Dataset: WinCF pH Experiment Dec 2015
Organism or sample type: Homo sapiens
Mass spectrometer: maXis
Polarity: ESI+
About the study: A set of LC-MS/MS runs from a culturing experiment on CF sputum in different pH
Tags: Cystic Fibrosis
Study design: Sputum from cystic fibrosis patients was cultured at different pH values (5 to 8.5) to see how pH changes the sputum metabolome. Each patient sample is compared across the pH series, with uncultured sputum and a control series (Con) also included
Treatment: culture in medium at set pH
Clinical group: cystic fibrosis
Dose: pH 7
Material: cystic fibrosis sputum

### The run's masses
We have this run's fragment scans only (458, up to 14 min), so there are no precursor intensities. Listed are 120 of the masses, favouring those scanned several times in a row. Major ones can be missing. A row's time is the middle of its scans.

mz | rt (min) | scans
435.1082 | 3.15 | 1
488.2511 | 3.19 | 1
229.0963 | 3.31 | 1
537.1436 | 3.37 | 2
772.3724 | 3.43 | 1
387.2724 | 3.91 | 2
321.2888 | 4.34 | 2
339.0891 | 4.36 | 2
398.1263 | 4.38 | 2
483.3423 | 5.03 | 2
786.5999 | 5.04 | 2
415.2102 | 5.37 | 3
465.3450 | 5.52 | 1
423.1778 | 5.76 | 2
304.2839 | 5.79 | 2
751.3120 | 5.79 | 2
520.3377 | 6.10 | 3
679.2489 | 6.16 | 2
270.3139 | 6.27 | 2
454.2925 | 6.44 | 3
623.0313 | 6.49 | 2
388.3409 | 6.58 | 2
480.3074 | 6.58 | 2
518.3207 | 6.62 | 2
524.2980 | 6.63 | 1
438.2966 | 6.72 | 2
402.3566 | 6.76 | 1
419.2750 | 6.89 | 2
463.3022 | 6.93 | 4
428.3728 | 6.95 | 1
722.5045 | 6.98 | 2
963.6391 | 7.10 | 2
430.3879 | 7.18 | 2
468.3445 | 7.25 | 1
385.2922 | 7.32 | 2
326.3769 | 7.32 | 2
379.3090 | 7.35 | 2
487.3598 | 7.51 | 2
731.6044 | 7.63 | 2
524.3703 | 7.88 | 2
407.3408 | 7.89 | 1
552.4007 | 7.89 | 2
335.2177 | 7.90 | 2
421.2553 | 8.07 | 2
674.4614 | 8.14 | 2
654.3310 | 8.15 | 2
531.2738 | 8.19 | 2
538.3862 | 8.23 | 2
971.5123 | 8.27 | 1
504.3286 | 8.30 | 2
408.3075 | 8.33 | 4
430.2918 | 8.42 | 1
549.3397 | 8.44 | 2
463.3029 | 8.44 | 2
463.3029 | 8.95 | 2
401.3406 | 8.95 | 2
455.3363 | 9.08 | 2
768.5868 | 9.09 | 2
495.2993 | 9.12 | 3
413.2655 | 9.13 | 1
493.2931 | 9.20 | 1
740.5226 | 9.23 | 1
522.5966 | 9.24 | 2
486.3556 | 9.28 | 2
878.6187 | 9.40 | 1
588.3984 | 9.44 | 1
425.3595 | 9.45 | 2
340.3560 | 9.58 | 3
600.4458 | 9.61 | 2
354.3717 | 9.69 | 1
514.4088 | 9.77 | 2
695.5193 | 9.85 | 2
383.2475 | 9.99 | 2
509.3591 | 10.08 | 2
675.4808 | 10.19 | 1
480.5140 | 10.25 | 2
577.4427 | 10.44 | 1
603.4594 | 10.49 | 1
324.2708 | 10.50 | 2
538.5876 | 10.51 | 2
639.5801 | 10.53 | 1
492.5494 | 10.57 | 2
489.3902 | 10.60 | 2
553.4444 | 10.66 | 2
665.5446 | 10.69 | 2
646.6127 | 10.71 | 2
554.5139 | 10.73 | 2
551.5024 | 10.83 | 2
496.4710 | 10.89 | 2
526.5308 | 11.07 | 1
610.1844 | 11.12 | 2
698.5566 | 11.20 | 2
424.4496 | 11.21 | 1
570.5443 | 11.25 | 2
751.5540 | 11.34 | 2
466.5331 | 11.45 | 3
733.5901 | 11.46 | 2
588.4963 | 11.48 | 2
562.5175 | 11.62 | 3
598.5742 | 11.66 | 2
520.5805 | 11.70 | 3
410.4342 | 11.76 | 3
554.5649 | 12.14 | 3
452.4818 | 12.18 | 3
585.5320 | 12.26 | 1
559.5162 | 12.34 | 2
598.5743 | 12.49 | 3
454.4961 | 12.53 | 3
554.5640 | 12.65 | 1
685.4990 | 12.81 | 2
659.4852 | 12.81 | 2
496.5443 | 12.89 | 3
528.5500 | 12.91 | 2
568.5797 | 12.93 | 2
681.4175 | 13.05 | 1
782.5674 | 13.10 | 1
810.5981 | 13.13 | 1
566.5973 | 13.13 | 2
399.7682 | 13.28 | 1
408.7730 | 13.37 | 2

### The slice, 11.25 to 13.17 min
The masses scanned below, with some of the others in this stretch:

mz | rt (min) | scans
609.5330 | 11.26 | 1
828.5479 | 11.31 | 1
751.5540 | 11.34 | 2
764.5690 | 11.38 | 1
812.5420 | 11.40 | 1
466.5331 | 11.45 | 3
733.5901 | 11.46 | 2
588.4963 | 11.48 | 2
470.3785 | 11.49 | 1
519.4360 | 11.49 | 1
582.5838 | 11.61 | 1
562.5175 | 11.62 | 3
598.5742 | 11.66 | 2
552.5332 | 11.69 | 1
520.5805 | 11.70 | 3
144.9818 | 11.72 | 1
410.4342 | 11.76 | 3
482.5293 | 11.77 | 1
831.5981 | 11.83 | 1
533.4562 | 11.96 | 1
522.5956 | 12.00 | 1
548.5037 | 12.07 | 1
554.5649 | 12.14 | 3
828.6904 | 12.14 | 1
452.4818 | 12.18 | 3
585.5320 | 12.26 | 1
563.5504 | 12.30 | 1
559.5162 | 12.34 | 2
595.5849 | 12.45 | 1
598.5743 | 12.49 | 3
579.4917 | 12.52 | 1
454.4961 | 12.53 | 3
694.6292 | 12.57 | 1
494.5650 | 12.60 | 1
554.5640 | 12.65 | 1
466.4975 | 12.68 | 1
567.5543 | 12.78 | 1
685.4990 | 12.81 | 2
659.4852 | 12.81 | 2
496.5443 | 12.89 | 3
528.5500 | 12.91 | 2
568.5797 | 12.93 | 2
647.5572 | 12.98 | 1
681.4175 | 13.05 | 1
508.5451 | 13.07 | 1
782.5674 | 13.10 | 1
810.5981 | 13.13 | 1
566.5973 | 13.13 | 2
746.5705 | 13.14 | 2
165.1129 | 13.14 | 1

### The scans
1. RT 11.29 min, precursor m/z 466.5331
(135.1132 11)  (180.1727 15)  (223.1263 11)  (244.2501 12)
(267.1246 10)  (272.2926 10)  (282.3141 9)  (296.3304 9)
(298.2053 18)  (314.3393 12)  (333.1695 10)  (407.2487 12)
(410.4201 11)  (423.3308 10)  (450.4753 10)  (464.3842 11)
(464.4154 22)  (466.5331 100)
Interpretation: Best ion formula, uncertain: C32H68N+. This scan alone may not settle the call. Some main peaks are unassigned, so the spectrum may be mixed.

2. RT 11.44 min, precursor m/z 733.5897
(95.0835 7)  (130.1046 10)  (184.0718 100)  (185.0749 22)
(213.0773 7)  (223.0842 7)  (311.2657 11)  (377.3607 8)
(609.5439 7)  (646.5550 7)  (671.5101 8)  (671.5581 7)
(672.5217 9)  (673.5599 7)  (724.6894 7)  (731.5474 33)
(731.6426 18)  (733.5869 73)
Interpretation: Not annotated.

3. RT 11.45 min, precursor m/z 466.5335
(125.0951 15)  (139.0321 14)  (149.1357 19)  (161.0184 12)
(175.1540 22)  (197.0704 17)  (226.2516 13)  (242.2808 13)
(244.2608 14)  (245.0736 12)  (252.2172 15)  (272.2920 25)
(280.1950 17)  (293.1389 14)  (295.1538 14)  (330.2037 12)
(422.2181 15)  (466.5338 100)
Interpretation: Best ion formula, uncertain: C32H68N+. This scan alone may not settle the call. Some main peaks are unassigned, so the spectrum may be mixed.

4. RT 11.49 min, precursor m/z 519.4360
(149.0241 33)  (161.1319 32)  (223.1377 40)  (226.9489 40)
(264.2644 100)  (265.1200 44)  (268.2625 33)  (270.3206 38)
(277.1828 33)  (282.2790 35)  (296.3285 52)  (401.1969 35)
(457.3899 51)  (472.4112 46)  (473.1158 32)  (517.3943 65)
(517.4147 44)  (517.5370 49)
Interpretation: Small ions: 161.1319 C12H17+.

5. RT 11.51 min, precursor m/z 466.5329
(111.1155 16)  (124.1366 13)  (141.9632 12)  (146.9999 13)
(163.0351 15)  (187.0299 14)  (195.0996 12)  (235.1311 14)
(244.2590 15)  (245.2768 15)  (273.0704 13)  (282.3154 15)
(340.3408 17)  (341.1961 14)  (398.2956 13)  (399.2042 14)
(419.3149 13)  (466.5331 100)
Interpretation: Best ion formula, uncertain: C32H68N+. Some main peaks are unassigned, so the spectrum may be mixed.

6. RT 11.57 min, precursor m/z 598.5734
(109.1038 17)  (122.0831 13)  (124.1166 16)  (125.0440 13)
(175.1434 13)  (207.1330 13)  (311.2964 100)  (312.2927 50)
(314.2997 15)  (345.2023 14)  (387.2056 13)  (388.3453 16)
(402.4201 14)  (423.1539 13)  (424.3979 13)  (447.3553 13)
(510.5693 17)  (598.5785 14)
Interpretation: Best ion formula, uncertain: C37H76NO4+. Some main peaks are unassigned, so the spectrum may be mixed.

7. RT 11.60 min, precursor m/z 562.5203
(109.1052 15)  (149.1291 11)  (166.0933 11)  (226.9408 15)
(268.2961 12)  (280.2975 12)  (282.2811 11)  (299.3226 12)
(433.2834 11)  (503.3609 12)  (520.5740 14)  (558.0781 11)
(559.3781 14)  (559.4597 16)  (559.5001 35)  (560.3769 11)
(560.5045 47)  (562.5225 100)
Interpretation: Unassigned.

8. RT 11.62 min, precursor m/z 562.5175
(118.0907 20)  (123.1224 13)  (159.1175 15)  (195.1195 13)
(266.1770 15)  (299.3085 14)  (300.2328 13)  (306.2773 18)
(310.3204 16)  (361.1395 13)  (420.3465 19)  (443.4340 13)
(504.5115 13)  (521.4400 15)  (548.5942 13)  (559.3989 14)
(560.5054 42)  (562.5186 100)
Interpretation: Unassigned.

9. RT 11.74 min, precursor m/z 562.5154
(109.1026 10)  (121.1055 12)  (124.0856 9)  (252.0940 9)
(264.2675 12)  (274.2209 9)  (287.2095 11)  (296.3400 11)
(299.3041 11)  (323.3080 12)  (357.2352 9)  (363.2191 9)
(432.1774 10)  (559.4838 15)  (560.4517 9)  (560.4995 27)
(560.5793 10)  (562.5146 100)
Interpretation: Best ion formula, uncertain: C36H68NO3+.

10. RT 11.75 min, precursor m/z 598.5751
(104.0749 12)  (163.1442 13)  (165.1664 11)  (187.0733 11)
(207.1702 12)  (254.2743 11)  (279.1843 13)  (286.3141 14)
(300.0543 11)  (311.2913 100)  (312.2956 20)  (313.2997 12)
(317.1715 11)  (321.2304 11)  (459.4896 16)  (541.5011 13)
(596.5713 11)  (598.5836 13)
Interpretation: Ranked ion formulas (unconfirmed): C37H76NO4+, score 0.25.

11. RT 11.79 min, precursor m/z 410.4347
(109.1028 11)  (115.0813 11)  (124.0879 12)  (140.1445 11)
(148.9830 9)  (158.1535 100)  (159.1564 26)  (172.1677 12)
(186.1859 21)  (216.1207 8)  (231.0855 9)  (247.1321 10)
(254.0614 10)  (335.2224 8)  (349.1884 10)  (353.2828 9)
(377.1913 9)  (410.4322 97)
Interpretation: Best ion formula, uncertain: C27H56NO+. This scan alone may not settle the call. Estimated probability 0.81.
Peak formulas, by exact mass:
- 158.1535 C9H20NO+
- 172.1677 C10H22NO+
- 410.4322 C27H56NO+ (precursor)

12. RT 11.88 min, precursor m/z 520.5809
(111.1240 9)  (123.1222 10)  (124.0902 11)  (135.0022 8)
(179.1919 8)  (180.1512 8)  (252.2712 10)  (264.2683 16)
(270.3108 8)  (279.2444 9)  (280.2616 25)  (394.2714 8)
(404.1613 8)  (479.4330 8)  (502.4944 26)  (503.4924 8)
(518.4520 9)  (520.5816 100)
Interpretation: No confident match or formula.

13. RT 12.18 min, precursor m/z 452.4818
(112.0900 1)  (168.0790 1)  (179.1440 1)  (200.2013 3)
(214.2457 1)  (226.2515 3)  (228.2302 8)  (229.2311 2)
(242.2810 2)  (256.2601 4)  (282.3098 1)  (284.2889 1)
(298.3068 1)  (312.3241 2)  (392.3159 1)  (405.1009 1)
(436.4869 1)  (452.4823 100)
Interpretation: Best ion formula, uncertain: C30H62NO+.

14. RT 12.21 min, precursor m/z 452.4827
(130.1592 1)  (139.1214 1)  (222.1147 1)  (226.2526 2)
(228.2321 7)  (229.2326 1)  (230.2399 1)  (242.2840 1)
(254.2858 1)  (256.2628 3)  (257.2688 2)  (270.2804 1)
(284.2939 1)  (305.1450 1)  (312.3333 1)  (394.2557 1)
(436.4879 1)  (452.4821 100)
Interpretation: Best ion formula, uncertain: C30H62NO+. This scan alone may not settle the call. Estimated probability 0.61.
Peak formulas, by exact mass:
- 130.1592 C8H20N+
- 226.2526 C15H32N+
- 228.2321 C14H30NO+
- 242.2840 C16H36N+
- 256.2628 C16H34NO+
- 284.2939 C18H38NO+
- 452.4821 C30H62NO+ (precursor)
Ranked candidates for C30H61NO [M+H]+:
- N-tetradecylhexadecanamide, CCCCCCCCCCCCCCCC(=O)NCCCCCCCCCCCCCC 0.11
- N-octadecyldodecanamide, CCCCCCCCCCCCCCCCCCNC(=O)CCCCCCCCCCC 0.04
- N-dodecyloctadecanamide, CCCCCCCCCCCCCCCCCC(=O)NCCCCCCCCCCCC 0.03
- other 0.82

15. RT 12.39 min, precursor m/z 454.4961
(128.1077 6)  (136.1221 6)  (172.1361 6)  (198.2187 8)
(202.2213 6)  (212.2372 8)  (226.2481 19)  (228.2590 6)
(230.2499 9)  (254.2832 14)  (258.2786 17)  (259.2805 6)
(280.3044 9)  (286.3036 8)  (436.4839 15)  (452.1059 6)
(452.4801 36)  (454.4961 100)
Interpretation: Best ion formula, uncertain: C30H64NO+.

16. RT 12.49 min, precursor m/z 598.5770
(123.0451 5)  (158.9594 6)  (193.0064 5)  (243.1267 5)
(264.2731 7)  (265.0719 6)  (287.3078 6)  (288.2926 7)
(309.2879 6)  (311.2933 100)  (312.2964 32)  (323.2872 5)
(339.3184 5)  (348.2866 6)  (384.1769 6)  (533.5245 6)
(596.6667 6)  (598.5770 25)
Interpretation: Best ion formula, uncertain: C37H76NO4+. This scan alone may not settle the call. Estimated probability 0.79.
Peak formulas, by exact mass:
- 311.2933 C20H39O2+
- 533.5245 C36H69O2+
- 598.5770 C37H76NO4+ (precursor)

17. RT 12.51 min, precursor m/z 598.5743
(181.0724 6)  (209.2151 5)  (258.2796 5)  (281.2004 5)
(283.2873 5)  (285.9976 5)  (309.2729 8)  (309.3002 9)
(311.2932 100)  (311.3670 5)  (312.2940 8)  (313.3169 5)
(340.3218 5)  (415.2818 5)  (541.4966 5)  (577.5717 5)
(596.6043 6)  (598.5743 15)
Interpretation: Best ion formula, uncertain: C37H76NO4+. Estimated probability 0.60.
Peak formulas, by exact mass:
- 258.2796 C16H36NO+
- 311.2932 C20H39O2+
- 311.3670 C22H47+
- 340.3218 C21H42NO2+
- 598.5743 C37H76NO4+ (precursor)

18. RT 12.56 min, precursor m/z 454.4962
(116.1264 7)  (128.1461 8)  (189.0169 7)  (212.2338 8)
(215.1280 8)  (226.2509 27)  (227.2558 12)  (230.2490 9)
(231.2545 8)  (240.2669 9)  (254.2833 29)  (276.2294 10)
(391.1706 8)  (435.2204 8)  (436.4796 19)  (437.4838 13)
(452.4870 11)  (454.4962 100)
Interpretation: Best ion formula, uncertain: C30H64NO+.

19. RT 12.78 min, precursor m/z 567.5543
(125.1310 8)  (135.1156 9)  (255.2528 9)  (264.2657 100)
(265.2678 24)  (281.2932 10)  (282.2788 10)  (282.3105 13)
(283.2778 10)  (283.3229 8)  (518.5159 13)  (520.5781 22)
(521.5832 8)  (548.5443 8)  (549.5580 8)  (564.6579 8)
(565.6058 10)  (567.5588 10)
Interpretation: Ranked ion formulas (unconfirmed): C39H71N2+, score 0.09. Small ions: 125.1310 C9H17+.

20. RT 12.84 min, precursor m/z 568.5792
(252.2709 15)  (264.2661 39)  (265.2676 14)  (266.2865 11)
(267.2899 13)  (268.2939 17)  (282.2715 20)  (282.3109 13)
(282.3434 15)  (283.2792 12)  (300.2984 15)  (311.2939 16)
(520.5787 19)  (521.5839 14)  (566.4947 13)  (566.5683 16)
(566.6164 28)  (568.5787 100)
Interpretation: Precursor loses CH4S to 520.5787.

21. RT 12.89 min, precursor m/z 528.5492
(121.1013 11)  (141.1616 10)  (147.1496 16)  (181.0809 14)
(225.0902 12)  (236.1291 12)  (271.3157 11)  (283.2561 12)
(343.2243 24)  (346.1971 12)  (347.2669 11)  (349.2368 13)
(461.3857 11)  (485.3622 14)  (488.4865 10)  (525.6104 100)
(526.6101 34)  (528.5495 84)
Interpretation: Small ions: 147.1496 C7H19N2O+, 121.1013 C9H13+.

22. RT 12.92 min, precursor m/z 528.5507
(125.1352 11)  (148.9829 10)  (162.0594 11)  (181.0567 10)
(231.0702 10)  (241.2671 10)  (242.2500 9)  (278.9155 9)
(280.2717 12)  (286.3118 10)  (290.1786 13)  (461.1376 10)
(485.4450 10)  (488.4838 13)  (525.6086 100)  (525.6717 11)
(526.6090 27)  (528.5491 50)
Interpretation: Unknown.

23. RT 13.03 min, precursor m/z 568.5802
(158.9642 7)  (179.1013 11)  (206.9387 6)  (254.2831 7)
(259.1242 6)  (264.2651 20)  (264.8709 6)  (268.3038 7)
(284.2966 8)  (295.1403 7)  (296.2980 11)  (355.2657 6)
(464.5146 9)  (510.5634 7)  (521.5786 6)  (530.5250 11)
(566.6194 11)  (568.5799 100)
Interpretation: Unknown.

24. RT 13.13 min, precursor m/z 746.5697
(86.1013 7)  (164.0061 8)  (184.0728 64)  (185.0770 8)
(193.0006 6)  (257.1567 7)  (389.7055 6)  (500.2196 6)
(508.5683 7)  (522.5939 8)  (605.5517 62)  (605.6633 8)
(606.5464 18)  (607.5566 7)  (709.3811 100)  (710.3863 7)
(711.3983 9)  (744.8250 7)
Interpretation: Best ion formula, uncertain: C41H81NO8P+. Estimated probability 0.58. Class: Glycerophospholipids.
Peak formulas, by exact mass:
- 184.0728 C5H15NO4P+
- 522.5939 C36H76N+
- 605.5517 C39H73O4+
- 606.5464 C38H72NO4+

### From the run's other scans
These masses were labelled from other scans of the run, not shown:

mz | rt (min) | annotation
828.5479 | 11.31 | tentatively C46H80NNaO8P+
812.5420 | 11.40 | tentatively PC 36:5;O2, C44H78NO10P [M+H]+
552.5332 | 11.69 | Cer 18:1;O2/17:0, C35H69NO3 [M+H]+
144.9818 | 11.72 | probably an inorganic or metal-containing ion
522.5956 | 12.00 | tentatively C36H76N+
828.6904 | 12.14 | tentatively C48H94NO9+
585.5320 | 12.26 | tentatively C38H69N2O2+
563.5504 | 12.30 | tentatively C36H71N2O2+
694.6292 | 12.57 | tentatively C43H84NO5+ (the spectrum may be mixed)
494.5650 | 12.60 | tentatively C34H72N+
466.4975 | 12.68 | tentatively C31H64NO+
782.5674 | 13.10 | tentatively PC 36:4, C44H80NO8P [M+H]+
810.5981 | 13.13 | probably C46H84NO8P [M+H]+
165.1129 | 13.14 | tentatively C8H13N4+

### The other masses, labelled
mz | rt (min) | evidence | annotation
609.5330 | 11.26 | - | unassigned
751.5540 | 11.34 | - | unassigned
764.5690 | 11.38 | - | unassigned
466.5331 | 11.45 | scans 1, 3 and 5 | tentatively C32H68N+ (the spectrum may be mixed)
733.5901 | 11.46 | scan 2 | unassigned
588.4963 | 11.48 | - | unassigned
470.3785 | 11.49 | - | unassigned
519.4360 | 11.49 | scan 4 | unassigned
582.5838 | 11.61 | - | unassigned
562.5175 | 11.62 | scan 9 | tentatively C36H68NO3+
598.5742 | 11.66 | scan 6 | tentatively C37H76NO4+ (the spectrum may be mixed)
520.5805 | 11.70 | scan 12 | unassigned
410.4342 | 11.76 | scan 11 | tentatively C27H56NO+
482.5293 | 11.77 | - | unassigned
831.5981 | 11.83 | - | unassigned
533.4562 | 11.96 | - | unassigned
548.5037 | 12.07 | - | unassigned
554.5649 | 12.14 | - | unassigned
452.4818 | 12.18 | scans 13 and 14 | tentatively C30H62NO+
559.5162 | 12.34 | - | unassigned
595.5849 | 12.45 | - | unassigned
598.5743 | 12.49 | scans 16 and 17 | tentatively C37H76NO4+
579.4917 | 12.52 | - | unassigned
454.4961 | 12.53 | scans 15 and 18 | tentatively C30H64NO+
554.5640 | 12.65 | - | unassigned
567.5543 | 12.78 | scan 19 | unassigned
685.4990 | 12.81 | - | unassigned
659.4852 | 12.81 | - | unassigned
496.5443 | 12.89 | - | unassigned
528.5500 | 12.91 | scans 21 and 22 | unassigned
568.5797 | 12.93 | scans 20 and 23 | unassigned
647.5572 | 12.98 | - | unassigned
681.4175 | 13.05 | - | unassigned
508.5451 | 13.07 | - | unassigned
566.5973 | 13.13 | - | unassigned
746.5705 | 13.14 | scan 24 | tentatively C41H81NO8P+